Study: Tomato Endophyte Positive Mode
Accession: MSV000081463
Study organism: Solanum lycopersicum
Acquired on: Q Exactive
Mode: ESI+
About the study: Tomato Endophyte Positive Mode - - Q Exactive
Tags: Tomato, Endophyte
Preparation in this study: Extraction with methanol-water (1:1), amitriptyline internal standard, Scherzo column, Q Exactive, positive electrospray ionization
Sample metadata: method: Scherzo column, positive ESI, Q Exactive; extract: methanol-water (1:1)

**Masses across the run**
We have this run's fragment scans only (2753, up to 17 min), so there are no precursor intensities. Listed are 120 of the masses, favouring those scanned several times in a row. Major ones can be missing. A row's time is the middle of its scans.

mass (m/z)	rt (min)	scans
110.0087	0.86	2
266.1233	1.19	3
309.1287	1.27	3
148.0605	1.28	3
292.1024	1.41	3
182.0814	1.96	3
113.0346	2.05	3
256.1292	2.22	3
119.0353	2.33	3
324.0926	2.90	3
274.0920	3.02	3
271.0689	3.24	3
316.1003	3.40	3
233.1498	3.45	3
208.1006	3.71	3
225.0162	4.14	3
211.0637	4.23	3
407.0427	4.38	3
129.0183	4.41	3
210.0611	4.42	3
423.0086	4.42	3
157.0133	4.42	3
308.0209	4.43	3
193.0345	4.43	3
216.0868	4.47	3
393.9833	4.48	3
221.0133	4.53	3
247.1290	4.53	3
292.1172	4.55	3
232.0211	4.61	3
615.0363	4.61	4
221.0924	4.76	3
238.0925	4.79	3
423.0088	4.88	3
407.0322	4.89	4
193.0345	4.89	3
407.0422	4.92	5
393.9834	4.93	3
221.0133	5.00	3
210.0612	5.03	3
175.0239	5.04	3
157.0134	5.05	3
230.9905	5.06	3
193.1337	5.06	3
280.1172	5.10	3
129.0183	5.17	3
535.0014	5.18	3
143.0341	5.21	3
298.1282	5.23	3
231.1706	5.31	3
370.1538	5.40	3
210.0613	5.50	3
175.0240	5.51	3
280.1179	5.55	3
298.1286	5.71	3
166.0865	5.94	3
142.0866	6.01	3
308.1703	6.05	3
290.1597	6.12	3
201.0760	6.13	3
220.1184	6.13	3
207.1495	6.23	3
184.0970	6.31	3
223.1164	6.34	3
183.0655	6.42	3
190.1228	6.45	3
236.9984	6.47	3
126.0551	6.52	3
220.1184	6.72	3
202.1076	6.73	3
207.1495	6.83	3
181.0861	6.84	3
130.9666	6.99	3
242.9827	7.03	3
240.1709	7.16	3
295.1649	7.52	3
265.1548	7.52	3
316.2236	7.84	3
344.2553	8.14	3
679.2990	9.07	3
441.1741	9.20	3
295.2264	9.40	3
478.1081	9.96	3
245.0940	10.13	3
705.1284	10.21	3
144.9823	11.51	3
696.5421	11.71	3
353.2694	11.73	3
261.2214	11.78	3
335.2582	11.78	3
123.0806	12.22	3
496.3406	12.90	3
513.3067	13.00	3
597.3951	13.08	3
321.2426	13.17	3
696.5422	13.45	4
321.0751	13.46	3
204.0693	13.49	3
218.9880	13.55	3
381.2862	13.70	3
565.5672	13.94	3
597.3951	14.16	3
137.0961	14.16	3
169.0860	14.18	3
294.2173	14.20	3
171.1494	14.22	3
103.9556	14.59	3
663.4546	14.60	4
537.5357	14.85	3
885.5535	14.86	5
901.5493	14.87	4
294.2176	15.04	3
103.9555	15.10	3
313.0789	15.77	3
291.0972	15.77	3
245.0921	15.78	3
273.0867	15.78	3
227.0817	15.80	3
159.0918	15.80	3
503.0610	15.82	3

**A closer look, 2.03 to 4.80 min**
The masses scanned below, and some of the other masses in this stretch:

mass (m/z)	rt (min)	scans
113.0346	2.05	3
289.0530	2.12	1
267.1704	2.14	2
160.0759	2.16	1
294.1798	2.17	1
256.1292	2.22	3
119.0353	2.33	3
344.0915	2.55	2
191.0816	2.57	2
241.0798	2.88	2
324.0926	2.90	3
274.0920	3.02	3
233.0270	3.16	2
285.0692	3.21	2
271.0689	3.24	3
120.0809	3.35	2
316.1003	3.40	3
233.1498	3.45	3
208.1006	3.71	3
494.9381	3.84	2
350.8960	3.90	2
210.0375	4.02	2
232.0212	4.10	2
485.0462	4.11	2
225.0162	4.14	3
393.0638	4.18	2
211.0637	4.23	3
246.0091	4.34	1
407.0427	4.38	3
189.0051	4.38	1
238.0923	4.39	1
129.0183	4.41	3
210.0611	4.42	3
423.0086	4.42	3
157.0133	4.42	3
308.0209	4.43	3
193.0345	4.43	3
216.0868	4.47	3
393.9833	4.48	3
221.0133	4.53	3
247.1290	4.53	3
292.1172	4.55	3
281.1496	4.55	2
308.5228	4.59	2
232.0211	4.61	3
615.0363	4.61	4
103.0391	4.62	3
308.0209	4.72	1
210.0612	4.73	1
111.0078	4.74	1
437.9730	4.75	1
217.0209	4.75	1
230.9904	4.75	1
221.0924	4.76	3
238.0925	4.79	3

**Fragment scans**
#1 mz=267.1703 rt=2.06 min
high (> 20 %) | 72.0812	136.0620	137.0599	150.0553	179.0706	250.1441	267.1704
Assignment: The ion is C14H23N2O3+. Confidence 1.00. Likely class: Phenols.
Peak formulas, by exact mass: 267.1704 C14H23N2O3+ precursor; 250.1441 C14H20NO3+ (loss of NH3); 179.0706 C10H11O3+ (loss of C4H12N2); 150.0553 C8H8NO2+ (loss of C6H15NO); 137.0599 C8H9O2+ (loss of C6H14N2O); 72.0812 C4H10N+ (loss of C10H13NO3)

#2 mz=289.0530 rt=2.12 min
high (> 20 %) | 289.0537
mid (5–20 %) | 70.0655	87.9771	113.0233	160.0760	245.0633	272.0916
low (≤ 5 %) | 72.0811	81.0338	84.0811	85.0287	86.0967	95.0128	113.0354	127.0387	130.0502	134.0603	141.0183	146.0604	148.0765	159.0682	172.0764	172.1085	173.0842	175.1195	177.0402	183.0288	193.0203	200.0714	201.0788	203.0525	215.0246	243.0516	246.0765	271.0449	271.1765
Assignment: Losses from the precursor: CO2 to 245.0633, C3H2O3 to 203.0525. Low-mass fragments fit 130.0502 C5H8NO3+, 113.0233 C5H5O3+, 95.0128 C5H3O2+, 86.0967 C5H12N+, 85.0287 C4H5O2+, 84.0811 C5H10N+, 81.0338 C5H5O+, 72.0811 C4H10N+, 70.0655 C4H8N+. Commonly read as 86.0967 (leucine or isoleucine immonium), 70.0655 (proline immonium), though other structures fit.

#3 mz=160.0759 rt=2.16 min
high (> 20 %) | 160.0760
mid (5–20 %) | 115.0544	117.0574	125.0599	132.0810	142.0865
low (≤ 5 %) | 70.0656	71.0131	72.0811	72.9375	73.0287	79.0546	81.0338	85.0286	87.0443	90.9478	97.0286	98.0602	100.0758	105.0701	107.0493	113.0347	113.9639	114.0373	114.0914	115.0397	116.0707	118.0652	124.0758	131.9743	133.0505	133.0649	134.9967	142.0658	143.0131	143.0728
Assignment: Likely formula C10H9NO ([M+H]+, ion C10H10NO+).

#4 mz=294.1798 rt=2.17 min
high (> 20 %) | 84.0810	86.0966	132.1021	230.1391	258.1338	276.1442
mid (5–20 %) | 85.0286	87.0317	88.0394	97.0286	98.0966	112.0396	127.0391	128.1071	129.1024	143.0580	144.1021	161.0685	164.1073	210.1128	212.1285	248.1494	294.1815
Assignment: Likely formula C15H23N3O3 ([M+H]+, ion C15H24N3O3+).

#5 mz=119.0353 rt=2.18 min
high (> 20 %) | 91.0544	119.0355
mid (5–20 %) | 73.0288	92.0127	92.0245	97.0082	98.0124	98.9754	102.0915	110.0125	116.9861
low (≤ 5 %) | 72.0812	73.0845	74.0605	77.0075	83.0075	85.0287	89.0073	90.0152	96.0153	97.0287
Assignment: The ion is C5H3N4+. This ion alone may not settle the call.

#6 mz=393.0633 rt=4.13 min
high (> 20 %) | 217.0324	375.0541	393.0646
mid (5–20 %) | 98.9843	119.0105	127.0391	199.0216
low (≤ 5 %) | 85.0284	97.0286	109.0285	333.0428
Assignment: Tentatively Digalacturonate, O=C(O)C1OC(OC2C(C(=O)O)OC(O)C(O)C2O)C(O)C(O)C1O or a related isomer (C12H18O13, [M+Na]+). Confidence 0.68.
Peak formulas, by exact mass: 393.0646 C12H18NaO13+ precursor; 375.0541 C12H16NaO12+ (loss of H2O); 333.0428 C10H14NaO11+ (loss of C2H4O2); 217.0324 C6H10NaO7+ (loss of C6H8O6); 199.0216 C6H8NaO6+ (loss of C6H10O7); 127.0391 C6H7O3+; 119.0105 C5H4NaO2+; 109.0285 C6H5O2+; 97.0286 C5H5O2+; 85.0284 C4H5O2+

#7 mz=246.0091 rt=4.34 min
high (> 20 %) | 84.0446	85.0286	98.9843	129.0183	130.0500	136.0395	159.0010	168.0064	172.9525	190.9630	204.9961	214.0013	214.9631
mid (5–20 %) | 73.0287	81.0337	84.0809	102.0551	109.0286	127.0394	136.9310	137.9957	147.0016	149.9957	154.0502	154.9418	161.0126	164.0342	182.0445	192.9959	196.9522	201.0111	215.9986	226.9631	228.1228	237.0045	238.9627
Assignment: Low-mass fragments fit 127.0394 C6H7O3+.

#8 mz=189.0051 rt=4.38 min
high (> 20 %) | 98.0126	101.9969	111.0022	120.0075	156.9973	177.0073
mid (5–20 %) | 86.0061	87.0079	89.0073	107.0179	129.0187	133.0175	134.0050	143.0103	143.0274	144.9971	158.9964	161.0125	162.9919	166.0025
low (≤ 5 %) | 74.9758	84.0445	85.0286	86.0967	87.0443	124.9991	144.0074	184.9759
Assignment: Best ion formula, uncertain: C7H9O2S2+. Possibly formed in the source. Much of the strong signal is not assigned to this ion.

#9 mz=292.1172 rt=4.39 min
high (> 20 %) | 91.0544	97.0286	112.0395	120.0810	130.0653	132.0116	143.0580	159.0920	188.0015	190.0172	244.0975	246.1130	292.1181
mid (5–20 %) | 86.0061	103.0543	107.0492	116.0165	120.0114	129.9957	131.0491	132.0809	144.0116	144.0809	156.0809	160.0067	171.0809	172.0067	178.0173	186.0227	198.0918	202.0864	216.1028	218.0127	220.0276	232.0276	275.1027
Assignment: Best ion formula, uncertain: C15H18NO5+. Confidence 0.77.
Peak formulas, by exact mass: 292.1181 C15H18NO5+ precursor; 246.1130 C14H16NO3+ (loss of CH2O2); 244.0975 C14H14NO3+ (loss of CH4O2); 216.1028 C13H14NO2+ (loss of C2H4O3); 202.0864 C12H12NO2+ (loss of C3H6O3); 198.0918 C13H12NO+ (loss of C2H6O4); 171.0809 C12H11O+ (loss of C3H7NO4); 156.0809 C11H10N+ (loss of C4H8O5); 144.0809 C10H10N+ (loss of C5H8O5); 132.0809 C9H10N+ (loss of C6H8O5); 131.0491 C9H7O+ (loss of C6H11NO4); 130.0653 C9H8N+ (loss of C6H10O5); 120.0810 C8H10N+ (loss of C7H8O5); 112.0395 C5H6NO2+ (loss of C10H12O3); 107.0492 C7H7O+ (loss of C8H11NO4); 103.0543 C8H7+ (loss of C7H11NO5); 97.0286 C5H5O2+ (loss of C10H13NO3); 91.0544 C7H7+

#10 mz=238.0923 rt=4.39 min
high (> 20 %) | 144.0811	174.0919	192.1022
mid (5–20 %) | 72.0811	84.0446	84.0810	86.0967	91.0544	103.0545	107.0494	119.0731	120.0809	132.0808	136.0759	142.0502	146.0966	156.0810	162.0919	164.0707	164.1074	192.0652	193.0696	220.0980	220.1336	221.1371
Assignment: Low-mass fragments fit 84.0446 C4H6NO+, 72.0811 C4H10N+.

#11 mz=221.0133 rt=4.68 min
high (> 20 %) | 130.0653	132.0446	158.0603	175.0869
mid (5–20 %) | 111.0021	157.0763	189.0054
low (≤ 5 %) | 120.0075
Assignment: No confident match or formula.

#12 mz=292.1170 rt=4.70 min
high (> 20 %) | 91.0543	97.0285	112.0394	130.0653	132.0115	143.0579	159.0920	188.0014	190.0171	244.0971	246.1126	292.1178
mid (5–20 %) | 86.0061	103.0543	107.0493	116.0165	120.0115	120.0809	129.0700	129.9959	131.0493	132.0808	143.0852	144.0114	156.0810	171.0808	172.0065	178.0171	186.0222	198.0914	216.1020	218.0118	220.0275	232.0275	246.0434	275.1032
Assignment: Best ion formula, uncertain: C15H18NO5+. Confidence 0.77.
Peak formulas, by exact mass: 292.1178 C15H18NO5+ precursor; 246.1126 C14H16NO3+ (loss of CH2O2); 244.0971 C14H14NO3+ (loss of CH4O2); 216.1020 C13H14NO2+ (loss of C2H4O3); 198.0914 C13H12NO+ (loss of C2H6O4); 171.0808 C12H11O+ (loss of C3H7NO4); 156.0810 C11H10N+ (loss of C4H8O5); 143.0852 C11H11+ (loss of C4H7NO5); 132.0808 C9H10N+ (loss of C6H8O5); 131.0493 C9H7O+ (loss of C6H11NO4); 130.0653 C9H8N+ (loss of C6H10O5); 129.0700 C10H9+ (loss of C5H9NO5); 120.0809 C8H10N+ (loss of C7H8O5); 112.0394 C5H6NO2+ (loss of C10H12O3); 107.0493 C7H7O+ (loss of C8H11NO4); 103.0543 C8H7+ (loss of C7H11NO5); 97.0285 C5H5O2+ (loss of C10H13NO3); 91.0543 C7H7+

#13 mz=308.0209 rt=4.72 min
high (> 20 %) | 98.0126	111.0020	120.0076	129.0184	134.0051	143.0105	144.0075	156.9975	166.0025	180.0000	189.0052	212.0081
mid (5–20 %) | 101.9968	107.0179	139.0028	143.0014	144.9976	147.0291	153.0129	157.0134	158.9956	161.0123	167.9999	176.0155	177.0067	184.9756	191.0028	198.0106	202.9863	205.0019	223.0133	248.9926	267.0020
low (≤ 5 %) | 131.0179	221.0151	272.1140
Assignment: Likely calcium adduct ion: CaC9H15NO6Cl+. Confidence 0.65.

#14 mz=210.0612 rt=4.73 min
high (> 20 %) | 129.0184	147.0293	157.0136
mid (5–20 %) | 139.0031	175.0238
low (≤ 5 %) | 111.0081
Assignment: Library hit: Citric acid; C6H8O7; [M+NH4]+; O=C(O)CC(O)(CC(=O)O)C(=O)O. (Organic acids and derivatives / Carboxylic acids and derivatives).
Peak formulas, by exact mass: 175.0238 C6H7O6+ (loss of H2O + NH3); 157.0136 C6H5O5+ (loss of 2 H2O + NH3); 147.0293 C5H7O5+ (loss of CH5NO2); 129.0184 C5H5O4+; 111.0081 C5H3O3+

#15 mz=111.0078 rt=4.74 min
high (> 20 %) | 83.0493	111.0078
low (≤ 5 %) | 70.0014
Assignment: The ion is C5H3O3+. Possibly formed in the source.

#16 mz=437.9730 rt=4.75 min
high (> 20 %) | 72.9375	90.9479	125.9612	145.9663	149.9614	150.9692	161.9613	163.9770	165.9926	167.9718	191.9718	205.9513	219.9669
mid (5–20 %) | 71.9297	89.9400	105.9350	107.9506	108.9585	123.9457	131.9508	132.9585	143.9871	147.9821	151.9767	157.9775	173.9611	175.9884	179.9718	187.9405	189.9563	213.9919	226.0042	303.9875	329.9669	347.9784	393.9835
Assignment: Reads as inorganic or metal-containing ion. Confidence 0.80.

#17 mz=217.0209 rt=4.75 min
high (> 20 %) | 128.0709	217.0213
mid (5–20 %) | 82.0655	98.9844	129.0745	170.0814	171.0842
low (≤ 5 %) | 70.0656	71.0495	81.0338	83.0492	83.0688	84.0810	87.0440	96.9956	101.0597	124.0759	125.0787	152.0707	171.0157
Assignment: No annotation.

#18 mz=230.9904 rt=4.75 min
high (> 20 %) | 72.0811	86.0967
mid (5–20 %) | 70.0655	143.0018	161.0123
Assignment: Comes out with scan 14, and the two masses fit one molecule, C6H8O7, as [M+NH4]+ there and [M+K]+ here. Going by this scan only: No confident match or formula.

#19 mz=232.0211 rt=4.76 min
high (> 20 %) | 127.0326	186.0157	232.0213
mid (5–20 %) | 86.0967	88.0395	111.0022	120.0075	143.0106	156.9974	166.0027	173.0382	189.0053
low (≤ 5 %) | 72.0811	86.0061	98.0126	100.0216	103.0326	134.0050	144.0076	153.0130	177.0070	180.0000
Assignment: Likely formula C7H9N3O2S2 ([M+H]+, ion C7H10N3O2S2+). Confidence 0.85.
Peak formulas, by exact mass: 232.0213 C7H10N3O2S2+ precursor; 186.0157 C6H8N3S2+ (loss of CH2O2); 173.0382 C6H9N2O2S+ (loss of CHNS); 127.0326 C5H7N2S+ (loss of C2H3NO2S); 111.0022 C4H3N2S+ (loss of C3H7NO2S); 103.0326 C3H7N2S+ (loss of C4H3NO2S); 100.0216 C4H6NS+ (loss of C3H4N2O2S); 88.0395 C3H6NO2+ (loss of C4H4N2S2); 86.0061 C3H4NS+ (loss of C4H6N2O2S); 72.0811 C4H10N+ (loss of C3N2O2S2)

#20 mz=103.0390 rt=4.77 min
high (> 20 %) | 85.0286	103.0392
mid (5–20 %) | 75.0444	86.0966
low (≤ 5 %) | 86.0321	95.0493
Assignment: Losses from the precursor: H2O to 85.0286, CO to 75.0444. Low-mass fragments fit 85.0286 C4H5O2+, 75.0444 C3H7O2+.

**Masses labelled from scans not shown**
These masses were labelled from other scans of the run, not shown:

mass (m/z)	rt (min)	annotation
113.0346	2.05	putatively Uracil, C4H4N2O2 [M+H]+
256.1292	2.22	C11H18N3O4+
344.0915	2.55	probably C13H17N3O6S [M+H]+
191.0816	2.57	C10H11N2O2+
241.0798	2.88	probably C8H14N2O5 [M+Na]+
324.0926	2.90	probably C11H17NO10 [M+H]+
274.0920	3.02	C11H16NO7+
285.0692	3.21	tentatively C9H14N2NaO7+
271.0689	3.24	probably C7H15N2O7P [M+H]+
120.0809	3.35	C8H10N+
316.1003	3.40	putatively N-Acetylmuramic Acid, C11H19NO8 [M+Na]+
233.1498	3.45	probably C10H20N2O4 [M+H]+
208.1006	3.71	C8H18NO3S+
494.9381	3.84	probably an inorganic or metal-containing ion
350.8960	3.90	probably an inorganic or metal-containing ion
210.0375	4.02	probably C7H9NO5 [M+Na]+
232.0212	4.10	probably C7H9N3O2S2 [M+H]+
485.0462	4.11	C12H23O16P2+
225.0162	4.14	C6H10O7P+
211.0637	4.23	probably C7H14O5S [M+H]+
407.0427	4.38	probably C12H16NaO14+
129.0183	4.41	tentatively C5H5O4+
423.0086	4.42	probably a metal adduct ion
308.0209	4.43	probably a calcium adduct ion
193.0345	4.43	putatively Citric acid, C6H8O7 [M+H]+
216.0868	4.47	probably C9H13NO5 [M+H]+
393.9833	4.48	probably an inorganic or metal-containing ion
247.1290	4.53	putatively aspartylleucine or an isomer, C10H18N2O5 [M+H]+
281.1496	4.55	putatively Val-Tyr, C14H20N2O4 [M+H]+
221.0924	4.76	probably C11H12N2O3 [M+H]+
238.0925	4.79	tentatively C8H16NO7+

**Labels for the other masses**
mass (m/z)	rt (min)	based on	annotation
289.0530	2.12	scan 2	unassigned
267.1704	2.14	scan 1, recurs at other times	C14H23N2O3+ (perhaps background, or a peak's tail)
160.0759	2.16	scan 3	probably C10H9NO [M+H]+
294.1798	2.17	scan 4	probably C15H23N3O3 [M+H]+
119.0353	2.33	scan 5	probably C5H3N4+
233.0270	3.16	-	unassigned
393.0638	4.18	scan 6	tentatively Digalacturonate or an isomer, C12H18O13 [M+Na]+
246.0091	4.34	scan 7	unassigned
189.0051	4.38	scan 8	tentatively C7H9O2S2+ (the spectrum may be mixed)
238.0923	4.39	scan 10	unassigned
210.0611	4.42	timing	probably [M+NH4]+ of the molecule that gives 193.0345 (putatively Citric acid)
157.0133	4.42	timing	probably [M+H-2H2O]+ of the molecule that gives 193.0345 (putatively Citric acid)
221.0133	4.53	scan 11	unassigned
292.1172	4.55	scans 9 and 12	tentatively C15H18NO5+
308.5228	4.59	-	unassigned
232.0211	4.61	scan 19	probably C7H9N3O2S2 [M+H]+
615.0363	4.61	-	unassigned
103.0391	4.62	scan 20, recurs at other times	unassigned (perhaps background, or a peak's tail)
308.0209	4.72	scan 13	probably a calcium adduct ion
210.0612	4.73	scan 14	putatively Citric acid, C6H8O7 [M+NH4]+
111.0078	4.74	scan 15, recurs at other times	probably C5H3O3+ (perhaps background, or a peak's tail)
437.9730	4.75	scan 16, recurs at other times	probably an inorganic or metal-containing ion (perhaps background, or a peak's tail)
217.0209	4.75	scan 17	unassigned
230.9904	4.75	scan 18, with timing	probably [M+K]+ of the molecule that gives 210.0612 (putatively Citric acid)

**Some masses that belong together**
- At 4.43 min, 3 masses probably come from one molecule, putatively Citric acid (C6H8O7): 193.0345 [M+H]+, 210.0611 [M+NH4]+ and 157.0133 [M+H-2H2O]+.
- At 4.73 min, 2 masses probably come from one molecule, putatively Citric acid (C6H8O7): 210.0612 [M+NH4]+ and 230.9904 [M+K]+.